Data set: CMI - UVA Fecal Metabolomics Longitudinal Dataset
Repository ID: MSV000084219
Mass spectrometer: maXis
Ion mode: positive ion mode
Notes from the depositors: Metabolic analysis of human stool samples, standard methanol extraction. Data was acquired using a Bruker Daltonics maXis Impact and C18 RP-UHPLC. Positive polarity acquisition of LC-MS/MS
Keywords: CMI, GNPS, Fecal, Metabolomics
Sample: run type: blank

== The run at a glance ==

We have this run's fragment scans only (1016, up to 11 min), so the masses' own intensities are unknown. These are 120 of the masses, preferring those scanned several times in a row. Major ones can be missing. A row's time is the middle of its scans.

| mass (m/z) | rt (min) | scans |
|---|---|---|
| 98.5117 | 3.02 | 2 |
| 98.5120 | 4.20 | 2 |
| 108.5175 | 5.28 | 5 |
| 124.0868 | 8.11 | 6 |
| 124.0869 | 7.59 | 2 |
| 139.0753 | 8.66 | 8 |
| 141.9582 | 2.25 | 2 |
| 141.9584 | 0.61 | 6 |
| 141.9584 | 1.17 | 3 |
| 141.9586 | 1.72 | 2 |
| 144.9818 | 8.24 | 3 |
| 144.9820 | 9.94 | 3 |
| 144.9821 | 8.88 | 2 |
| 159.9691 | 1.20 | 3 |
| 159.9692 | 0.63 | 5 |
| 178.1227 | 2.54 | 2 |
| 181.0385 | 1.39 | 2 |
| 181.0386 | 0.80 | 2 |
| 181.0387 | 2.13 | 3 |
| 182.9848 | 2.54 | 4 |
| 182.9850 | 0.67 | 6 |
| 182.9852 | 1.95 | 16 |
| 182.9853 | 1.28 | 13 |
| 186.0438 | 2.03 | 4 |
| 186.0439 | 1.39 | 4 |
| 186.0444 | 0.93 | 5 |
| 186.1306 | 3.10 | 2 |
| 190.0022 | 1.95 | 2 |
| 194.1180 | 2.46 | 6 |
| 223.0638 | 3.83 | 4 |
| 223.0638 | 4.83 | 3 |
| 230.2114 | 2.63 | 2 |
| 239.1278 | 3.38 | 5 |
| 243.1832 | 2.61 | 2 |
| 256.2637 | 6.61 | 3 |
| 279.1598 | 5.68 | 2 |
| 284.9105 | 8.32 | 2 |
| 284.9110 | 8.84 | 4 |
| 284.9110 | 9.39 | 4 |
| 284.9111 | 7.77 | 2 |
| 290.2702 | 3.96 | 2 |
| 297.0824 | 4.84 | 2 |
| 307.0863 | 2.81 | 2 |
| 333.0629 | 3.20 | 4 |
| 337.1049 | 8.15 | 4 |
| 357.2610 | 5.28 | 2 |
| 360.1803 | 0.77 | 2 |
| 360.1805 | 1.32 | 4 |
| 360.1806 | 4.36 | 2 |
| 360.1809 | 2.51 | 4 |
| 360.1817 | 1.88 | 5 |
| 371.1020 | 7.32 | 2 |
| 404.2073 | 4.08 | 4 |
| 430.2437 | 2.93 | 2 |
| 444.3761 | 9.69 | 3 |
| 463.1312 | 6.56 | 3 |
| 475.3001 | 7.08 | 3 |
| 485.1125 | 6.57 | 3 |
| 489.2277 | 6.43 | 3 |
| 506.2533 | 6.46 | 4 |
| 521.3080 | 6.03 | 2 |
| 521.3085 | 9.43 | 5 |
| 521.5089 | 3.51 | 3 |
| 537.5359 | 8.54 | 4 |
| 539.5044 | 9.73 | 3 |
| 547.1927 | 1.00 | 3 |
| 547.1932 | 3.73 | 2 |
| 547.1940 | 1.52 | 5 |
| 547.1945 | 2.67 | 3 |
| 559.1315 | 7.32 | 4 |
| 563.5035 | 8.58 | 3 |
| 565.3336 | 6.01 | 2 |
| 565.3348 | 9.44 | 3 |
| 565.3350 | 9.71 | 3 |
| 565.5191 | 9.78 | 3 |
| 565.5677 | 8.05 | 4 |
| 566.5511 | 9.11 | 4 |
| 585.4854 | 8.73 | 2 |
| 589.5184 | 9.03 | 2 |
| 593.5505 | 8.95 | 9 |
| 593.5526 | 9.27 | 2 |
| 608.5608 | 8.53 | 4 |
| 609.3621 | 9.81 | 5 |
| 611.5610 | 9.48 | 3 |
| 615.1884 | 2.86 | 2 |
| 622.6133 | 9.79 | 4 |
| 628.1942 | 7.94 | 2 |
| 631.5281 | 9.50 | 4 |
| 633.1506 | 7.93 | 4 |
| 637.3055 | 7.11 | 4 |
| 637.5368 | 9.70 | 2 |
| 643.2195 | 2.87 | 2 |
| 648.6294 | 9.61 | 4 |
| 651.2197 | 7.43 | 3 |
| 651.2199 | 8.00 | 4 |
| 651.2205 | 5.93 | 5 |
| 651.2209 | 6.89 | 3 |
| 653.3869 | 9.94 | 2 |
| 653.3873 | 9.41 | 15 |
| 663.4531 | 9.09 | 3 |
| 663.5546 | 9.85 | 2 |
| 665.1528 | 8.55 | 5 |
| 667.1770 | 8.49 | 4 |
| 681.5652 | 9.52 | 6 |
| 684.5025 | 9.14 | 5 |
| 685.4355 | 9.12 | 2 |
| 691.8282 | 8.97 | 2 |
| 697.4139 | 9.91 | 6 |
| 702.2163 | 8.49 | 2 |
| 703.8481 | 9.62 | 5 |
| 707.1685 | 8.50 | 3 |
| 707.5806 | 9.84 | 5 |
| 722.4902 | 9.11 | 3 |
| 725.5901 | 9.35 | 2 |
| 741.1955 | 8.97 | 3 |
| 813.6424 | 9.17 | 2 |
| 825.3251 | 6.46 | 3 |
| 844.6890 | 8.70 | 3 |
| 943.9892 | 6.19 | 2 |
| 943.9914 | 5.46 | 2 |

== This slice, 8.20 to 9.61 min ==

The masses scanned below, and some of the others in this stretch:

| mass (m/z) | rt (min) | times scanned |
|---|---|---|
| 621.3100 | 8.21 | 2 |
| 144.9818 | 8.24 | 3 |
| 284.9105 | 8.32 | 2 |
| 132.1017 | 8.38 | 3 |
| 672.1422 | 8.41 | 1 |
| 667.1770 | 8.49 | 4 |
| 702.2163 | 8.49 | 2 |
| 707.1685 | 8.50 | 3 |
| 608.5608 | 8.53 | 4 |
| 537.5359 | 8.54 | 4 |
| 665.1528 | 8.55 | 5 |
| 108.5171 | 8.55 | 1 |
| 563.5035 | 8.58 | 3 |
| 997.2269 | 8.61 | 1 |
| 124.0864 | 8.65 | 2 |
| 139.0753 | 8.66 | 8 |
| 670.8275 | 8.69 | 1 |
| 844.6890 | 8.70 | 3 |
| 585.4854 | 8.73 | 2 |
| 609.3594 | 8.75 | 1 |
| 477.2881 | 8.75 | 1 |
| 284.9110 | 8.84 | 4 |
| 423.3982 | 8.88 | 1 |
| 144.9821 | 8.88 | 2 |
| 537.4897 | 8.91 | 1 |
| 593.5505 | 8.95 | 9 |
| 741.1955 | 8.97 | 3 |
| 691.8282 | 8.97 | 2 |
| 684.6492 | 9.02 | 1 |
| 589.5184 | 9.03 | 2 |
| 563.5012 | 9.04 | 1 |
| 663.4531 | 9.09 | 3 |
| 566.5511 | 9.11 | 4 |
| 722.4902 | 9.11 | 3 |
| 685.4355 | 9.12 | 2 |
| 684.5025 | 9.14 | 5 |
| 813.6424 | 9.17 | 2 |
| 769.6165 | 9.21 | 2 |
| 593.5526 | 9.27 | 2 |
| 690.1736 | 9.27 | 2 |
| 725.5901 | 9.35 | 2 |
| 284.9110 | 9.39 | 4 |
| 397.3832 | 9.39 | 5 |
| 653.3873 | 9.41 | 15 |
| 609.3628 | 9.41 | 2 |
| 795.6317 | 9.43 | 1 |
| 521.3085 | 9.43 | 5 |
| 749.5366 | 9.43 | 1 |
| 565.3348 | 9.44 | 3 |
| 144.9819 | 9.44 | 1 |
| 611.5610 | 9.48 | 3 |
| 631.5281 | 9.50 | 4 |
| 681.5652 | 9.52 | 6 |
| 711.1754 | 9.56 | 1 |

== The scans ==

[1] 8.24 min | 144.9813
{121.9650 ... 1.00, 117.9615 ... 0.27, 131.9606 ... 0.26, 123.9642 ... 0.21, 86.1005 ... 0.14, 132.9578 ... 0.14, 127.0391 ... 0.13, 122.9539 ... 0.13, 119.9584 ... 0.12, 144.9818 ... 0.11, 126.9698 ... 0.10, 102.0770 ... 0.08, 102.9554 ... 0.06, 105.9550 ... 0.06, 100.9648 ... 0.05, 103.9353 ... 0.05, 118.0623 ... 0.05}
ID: Ion formula probably C5H2N2NaS+. Much of the strong signal is not assigned to this ion.

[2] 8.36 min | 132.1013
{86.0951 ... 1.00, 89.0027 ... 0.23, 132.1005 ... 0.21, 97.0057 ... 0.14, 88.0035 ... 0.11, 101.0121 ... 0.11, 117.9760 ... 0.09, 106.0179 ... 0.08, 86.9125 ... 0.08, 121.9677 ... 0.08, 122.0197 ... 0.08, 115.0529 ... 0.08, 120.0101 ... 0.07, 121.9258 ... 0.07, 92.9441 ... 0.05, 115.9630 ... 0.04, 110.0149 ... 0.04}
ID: Ion formula probably C6H14NO2+. A better scan would help confirm this.

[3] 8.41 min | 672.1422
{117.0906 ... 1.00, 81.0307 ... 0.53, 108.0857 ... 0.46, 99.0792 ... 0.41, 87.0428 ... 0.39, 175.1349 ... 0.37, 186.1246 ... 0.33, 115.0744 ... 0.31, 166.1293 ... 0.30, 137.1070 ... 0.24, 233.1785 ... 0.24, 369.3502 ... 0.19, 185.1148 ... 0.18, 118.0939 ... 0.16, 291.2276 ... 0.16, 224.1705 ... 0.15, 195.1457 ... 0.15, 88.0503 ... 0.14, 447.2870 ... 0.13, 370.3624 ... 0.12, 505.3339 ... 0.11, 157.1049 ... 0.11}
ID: Fragments with one fitting formula: 137.1070 C8H13N2+.

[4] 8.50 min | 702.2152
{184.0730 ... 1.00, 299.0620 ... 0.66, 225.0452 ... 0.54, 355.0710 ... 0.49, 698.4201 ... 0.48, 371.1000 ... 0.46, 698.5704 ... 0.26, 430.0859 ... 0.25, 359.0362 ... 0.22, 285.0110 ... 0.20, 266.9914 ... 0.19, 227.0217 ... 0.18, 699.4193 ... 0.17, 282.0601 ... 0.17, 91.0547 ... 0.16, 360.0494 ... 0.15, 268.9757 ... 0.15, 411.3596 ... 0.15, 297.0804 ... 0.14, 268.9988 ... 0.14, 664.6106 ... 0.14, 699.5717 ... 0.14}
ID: Likely siloxane background ion. A better scan would help confirm this. Confidence 0.93.

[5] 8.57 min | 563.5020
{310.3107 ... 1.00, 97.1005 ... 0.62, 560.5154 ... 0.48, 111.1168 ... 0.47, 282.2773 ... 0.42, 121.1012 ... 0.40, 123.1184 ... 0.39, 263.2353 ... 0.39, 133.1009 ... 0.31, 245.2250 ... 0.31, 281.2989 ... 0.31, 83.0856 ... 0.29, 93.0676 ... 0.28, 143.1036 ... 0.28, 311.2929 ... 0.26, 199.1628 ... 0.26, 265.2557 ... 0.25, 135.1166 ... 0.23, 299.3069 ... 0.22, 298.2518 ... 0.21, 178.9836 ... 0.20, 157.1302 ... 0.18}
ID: Ion formula probably C36H67O4+. A better scan would help confirm this.

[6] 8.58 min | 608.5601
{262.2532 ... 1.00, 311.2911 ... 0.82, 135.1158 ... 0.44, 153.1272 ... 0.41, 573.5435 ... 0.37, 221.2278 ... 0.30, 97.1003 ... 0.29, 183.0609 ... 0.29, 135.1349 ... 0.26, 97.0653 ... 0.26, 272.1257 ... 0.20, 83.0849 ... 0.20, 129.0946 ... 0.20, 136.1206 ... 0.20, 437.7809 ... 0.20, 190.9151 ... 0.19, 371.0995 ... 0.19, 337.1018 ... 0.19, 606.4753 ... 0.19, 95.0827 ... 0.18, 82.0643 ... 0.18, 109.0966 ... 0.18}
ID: Ion formula probably C38H74NO4+. Much of the strong signal is not assigned to this ion.

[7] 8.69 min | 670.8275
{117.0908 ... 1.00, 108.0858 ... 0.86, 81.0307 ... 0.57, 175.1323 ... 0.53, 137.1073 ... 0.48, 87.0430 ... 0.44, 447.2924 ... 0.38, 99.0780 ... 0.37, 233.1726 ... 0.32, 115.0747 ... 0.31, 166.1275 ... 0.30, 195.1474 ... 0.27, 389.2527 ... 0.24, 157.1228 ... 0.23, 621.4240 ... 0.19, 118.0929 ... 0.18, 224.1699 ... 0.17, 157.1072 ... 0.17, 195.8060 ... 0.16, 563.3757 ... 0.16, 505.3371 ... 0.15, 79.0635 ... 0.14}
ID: Fragments with one fitting formula: 157.1228 C9H17O2+, 137.1073 C8H13N2+, 87.0430 C4H7O2+.

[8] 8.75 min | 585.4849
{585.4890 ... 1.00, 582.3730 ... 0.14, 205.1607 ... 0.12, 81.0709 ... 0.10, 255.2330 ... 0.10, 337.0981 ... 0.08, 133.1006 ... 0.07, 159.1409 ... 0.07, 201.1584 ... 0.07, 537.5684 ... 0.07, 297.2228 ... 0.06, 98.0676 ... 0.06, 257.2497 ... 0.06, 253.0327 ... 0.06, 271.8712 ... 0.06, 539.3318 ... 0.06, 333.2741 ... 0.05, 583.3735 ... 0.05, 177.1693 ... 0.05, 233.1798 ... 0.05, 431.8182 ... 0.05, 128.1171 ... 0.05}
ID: Ion formula C36H66NaO4+; adduct and structure open. Another ion of the same compound would help confirm this.

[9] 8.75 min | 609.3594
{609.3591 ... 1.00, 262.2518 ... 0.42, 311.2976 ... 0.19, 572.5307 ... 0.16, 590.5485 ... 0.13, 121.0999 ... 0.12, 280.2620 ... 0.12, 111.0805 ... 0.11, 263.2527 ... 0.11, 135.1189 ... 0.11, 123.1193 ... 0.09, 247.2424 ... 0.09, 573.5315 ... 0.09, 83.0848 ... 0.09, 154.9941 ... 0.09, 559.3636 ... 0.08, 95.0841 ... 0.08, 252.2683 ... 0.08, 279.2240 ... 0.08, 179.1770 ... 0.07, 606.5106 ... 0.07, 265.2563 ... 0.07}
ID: Fragments with one fitting formula: 83.0848 C6H11+.

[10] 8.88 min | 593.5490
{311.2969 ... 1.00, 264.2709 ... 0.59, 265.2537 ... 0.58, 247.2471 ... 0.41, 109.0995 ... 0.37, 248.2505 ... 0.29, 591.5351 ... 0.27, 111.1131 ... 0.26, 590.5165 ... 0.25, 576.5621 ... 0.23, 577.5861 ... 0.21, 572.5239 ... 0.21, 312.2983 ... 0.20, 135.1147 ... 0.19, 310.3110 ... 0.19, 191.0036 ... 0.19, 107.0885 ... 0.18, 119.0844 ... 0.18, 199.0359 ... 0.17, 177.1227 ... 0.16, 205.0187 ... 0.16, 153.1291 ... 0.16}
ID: Ion formula probably C38H73O4+. Much of the strong signal is not assigned to this ion.

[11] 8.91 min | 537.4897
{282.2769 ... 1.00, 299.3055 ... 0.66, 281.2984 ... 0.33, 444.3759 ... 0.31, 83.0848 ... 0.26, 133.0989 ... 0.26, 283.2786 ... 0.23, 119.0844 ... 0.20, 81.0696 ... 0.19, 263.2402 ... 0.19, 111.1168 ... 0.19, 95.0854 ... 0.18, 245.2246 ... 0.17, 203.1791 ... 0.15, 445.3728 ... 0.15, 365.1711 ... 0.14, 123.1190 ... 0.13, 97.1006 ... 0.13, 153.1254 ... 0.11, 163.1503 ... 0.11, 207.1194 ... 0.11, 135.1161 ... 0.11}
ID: Fragments with one fitting formula: 135.1161 C10H15+, 111.1168 C8H15+, 97.1006 C7H13+, 95.0854 C7H11+, 83.0848 C6H11+, 81.0696 C6H9+.

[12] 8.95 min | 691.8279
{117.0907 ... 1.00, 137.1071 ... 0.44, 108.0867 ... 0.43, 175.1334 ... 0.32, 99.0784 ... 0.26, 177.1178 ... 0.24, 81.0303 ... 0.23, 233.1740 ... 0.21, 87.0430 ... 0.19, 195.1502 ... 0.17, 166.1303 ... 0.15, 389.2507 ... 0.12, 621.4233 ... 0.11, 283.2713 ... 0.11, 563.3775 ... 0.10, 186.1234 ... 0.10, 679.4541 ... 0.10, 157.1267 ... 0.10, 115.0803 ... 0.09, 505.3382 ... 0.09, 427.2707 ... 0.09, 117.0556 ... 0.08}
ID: Fragments with one fitting formula: 137.1071 C8H13N2+, 117.0556 C5H9O3+.

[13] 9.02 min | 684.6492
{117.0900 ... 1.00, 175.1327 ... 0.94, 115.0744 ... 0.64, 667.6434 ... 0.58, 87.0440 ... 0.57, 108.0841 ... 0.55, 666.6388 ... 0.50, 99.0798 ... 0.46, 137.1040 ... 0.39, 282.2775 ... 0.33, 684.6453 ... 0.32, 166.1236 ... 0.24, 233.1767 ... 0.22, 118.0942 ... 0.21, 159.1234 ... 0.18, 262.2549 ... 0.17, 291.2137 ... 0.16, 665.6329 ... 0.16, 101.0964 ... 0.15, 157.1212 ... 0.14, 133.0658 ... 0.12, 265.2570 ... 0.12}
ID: Ion formula probably C42H86NO5+. Confidence 0.57. Class: Sphingolipids.
Peak assignments:
  87.0440 C4H7O2+
  99.0798 C6H11O+
  101.0964 C6H13O+
  115.0744 C6H11O2+
  117.0900 C6H13O2+
  133.0658 C9H9O+
  166.1236 C10H16NO+
  175.1327 C9H19O3+
  233.1767 C15H23NO+•
  282.2775 C18H36NO+
  666.6388 C42H84NO4+
  684.6453 C42H86NO5+ precursor

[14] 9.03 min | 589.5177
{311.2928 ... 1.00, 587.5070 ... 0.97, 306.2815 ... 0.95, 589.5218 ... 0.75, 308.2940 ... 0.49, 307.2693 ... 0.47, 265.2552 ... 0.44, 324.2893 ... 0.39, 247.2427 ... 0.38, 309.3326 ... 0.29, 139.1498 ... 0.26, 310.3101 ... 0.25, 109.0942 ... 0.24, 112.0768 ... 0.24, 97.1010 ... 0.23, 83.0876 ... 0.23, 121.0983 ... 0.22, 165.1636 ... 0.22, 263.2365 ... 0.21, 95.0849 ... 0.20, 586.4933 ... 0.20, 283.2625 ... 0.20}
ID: Fragments with one fitting formula: 165.1636 C12H21+, 97.1010 C7H13+, 95.0849 C7H11+.

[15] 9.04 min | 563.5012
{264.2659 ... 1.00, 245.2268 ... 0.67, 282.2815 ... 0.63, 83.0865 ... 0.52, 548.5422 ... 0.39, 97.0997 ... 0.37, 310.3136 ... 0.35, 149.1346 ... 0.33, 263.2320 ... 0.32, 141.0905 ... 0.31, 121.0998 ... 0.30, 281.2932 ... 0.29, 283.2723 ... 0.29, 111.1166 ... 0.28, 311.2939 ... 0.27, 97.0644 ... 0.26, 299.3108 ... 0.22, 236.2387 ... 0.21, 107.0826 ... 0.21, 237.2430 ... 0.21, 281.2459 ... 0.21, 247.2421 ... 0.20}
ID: Ion formula probably C36H67O4+. A better scan would help confirm this. Much of the strong signal is not assigned to this ion.

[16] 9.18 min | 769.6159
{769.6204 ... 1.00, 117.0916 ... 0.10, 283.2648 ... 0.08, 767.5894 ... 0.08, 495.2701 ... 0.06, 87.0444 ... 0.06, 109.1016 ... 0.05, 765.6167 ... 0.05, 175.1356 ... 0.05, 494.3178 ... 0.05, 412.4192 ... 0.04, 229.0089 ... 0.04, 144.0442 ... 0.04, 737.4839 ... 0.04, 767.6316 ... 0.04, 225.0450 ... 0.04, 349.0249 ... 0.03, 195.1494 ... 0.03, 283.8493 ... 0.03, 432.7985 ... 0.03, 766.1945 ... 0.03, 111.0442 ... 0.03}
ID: Fragments with one fitting formula: 117.0916 C6H13O2+, 109.1016 C8H13+, 87.0444 C4H7O2+.

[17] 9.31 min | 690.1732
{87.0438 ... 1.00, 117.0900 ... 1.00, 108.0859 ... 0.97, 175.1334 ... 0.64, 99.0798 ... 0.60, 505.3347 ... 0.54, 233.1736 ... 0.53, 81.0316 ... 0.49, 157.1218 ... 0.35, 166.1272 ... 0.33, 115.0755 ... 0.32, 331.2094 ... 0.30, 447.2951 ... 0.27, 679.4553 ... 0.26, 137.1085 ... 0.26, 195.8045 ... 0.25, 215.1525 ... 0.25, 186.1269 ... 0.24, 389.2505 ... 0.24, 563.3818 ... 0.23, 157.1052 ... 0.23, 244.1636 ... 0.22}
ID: Fragments with one fitting formula: 87.0438 C4H7O2+.

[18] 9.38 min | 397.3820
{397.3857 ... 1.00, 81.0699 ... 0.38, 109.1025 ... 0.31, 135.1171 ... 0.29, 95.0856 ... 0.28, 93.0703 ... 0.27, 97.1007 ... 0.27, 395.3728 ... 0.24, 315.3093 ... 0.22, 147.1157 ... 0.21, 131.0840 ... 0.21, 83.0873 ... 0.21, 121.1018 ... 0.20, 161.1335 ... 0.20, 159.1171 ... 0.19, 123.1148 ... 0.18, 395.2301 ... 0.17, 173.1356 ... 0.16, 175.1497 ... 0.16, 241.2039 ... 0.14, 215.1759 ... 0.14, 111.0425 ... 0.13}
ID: Ion formula probably C29H49+.

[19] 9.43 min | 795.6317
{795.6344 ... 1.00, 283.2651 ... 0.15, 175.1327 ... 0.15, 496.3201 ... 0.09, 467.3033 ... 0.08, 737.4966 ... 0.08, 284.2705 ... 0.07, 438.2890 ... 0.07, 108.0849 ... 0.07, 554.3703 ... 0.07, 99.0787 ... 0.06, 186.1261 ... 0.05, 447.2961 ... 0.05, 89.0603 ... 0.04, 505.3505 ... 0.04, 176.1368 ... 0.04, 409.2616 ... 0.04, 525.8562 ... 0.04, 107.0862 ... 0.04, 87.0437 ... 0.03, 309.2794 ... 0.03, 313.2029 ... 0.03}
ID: Fragments with one fitting formula: 107.0862 C8H11+, 89.0603 C4H9O2+, 87.0437 C4H7O2+.

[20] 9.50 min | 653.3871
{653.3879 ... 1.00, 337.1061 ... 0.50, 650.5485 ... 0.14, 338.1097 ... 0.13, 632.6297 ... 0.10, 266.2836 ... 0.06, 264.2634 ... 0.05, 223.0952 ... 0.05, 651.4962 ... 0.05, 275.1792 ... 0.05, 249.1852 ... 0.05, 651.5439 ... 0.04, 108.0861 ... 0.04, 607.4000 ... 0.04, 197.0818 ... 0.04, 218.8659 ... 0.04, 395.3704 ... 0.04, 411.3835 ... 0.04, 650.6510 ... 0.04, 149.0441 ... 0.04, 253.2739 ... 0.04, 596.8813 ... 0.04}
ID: Ion formula probably C35H57O11+. A better scan would help confirm this. Confidence 0.56.
Peak assignments:
  149.0441 C5H9O5+
  197.0818 C10H13O4+
  223.0952 C12H15O4+
  249.1852 C16H25O2+
  275.1792 C21H23+
  337.1061 C20H17O5+
  411.3835 C26H51O3+
  653.3879 C35H57O11+ precursor

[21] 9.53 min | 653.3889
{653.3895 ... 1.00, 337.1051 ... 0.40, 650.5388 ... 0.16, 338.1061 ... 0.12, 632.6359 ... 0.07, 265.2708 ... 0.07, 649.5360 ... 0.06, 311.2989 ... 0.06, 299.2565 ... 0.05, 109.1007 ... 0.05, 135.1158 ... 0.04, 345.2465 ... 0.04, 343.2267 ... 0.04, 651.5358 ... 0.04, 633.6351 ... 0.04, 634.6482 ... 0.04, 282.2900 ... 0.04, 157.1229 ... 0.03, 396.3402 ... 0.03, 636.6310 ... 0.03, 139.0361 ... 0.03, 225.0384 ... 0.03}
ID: Ion formula probably C35H57O11+. A better scan would help confirm this.

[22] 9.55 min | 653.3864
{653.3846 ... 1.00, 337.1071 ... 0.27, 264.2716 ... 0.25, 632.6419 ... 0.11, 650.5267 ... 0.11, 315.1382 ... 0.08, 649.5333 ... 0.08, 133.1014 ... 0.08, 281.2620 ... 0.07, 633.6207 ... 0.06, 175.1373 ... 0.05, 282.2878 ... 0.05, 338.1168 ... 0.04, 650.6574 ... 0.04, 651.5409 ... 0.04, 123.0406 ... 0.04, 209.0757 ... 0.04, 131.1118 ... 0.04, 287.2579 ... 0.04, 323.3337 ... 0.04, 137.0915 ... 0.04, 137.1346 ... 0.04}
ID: Ion formula probably C35H57O11+. A better scan would help confirm this.

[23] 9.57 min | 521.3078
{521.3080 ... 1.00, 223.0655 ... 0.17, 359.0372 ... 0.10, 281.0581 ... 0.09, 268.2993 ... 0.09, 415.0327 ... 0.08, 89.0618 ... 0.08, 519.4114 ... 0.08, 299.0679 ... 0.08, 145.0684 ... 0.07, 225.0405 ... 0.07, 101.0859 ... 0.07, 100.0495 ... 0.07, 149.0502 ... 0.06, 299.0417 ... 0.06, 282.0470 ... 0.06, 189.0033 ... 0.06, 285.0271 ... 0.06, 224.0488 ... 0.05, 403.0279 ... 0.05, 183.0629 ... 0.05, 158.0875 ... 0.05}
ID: Fragments with one fitting formula: 100.0495 C3H6N3O+.

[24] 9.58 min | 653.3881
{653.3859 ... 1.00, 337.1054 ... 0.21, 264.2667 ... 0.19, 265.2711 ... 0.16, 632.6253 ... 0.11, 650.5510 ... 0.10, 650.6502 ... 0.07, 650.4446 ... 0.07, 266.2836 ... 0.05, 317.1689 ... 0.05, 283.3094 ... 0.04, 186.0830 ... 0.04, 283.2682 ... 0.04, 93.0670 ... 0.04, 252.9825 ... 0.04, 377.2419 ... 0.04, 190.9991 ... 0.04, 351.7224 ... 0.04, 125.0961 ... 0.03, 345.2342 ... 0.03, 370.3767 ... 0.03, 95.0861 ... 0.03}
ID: Ion formula probably C35H57O11+. A better scan would help confirm this.

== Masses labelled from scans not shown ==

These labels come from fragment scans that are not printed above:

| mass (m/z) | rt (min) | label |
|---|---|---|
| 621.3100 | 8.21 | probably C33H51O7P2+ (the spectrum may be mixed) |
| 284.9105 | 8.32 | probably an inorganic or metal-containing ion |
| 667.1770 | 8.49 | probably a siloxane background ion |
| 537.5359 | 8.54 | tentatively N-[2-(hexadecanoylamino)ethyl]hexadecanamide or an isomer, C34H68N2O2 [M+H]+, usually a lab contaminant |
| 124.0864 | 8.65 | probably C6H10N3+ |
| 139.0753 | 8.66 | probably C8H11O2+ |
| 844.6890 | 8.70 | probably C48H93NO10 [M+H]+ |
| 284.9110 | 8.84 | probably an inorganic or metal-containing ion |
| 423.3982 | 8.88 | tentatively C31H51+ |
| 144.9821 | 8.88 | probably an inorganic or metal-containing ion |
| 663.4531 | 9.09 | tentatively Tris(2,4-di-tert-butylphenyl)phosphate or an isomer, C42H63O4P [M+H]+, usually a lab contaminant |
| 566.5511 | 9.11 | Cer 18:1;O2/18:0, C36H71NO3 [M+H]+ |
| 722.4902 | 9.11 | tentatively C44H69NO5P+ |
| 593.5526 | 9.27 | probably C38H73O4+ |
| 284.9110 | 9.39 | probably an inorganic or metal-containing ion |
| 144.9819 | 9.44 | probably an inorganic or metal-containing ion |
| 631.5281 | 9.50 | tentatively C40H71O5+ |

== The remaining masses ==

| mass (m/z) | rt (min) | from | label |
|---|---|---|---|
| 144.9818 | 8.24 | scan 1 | tentatively C5H2N2NaS+ (the spectrum may be mixed) |
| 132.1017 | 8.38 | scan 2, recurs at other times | tentatively C6H14NO2+ (perhaps background, or a peak's tail) |
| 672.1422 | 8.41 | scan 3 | unlabelled |
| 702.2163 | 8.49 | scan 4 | probably a siloxane background ion |
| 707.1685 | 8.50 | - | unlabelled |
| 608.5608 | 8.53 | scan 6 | tentatively C38H74NO4+ (the spectrum may be mixed) |
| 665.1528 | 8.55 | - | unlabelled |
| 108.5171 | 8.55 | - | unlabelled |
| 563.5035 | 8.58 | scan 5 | tentatively C36H67O4+ |
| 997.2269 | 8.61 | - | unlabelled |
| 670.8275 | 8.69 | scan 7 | unlabelled |
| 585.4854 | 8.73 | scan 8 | probably C36H66NaO4+ |
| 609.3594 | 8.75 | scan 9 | unlabelled |
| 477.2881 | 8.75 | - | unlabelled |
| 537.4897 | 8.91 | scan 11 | unlabelled |
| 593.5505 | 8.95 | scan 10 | tentatively C38H73O4+ (the spectrum may be mixed) |
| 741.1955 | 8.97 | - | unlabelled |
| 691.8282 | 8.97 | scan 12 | unlabelled |
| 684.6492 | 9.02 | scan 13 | tentatively C42H86NO5+ |
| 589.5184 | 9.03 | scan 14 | unlabelled |
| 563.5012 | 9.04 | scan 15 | tentatively C36H67O4+ (the spectrum may be mixed) |
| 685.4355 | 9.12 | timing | probably [M+Na]+ of the molecule that gives 663.4531 (tentatively Tris(2,4-di-tert-butylphenyl)phosphate or an isomer), usually a lab contaminant |
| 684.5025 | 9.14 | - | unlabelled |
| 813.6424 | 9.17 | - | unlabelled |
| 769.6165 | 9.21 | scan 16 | unlabelled |
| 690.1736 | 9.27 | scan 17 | unlabelled |
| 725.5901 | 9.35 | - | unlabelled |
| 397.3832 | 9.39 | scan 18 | tentatively C29H49+ |
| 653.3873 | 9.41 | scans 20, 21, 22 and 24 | tentatively C35H57O11+, in a PEG-type series, so probably a contaminant |
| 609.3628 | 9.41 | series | probably a PEG-type polymer or detergent, one of a series 44.026 Da apart in neutral mass |
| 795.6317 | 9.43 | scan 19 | unlabelled |
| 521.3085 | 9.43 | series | probably a PEG-type polymer or detergent, one of a series 44.026 Da apart in neutral mass |
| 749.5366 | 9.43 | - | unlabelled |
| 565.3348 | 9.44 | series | probably a PEG-type polymer or detergent, one of a series 44.026 Da apart in neutral mass |
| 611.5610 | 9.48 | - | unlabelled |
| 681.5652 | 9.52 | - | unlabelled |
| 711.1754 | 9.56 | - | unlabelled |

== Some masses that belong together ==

- At 9.09 min, 2 masses probably come from one molecule, tentatively Tris(2,4-di-tert-butylphenyl)phosphate or an isomer (C42H63O4P), usually a lab contaminant: 663.4531 [M+H]+ and 685.4355 [M+Na]+.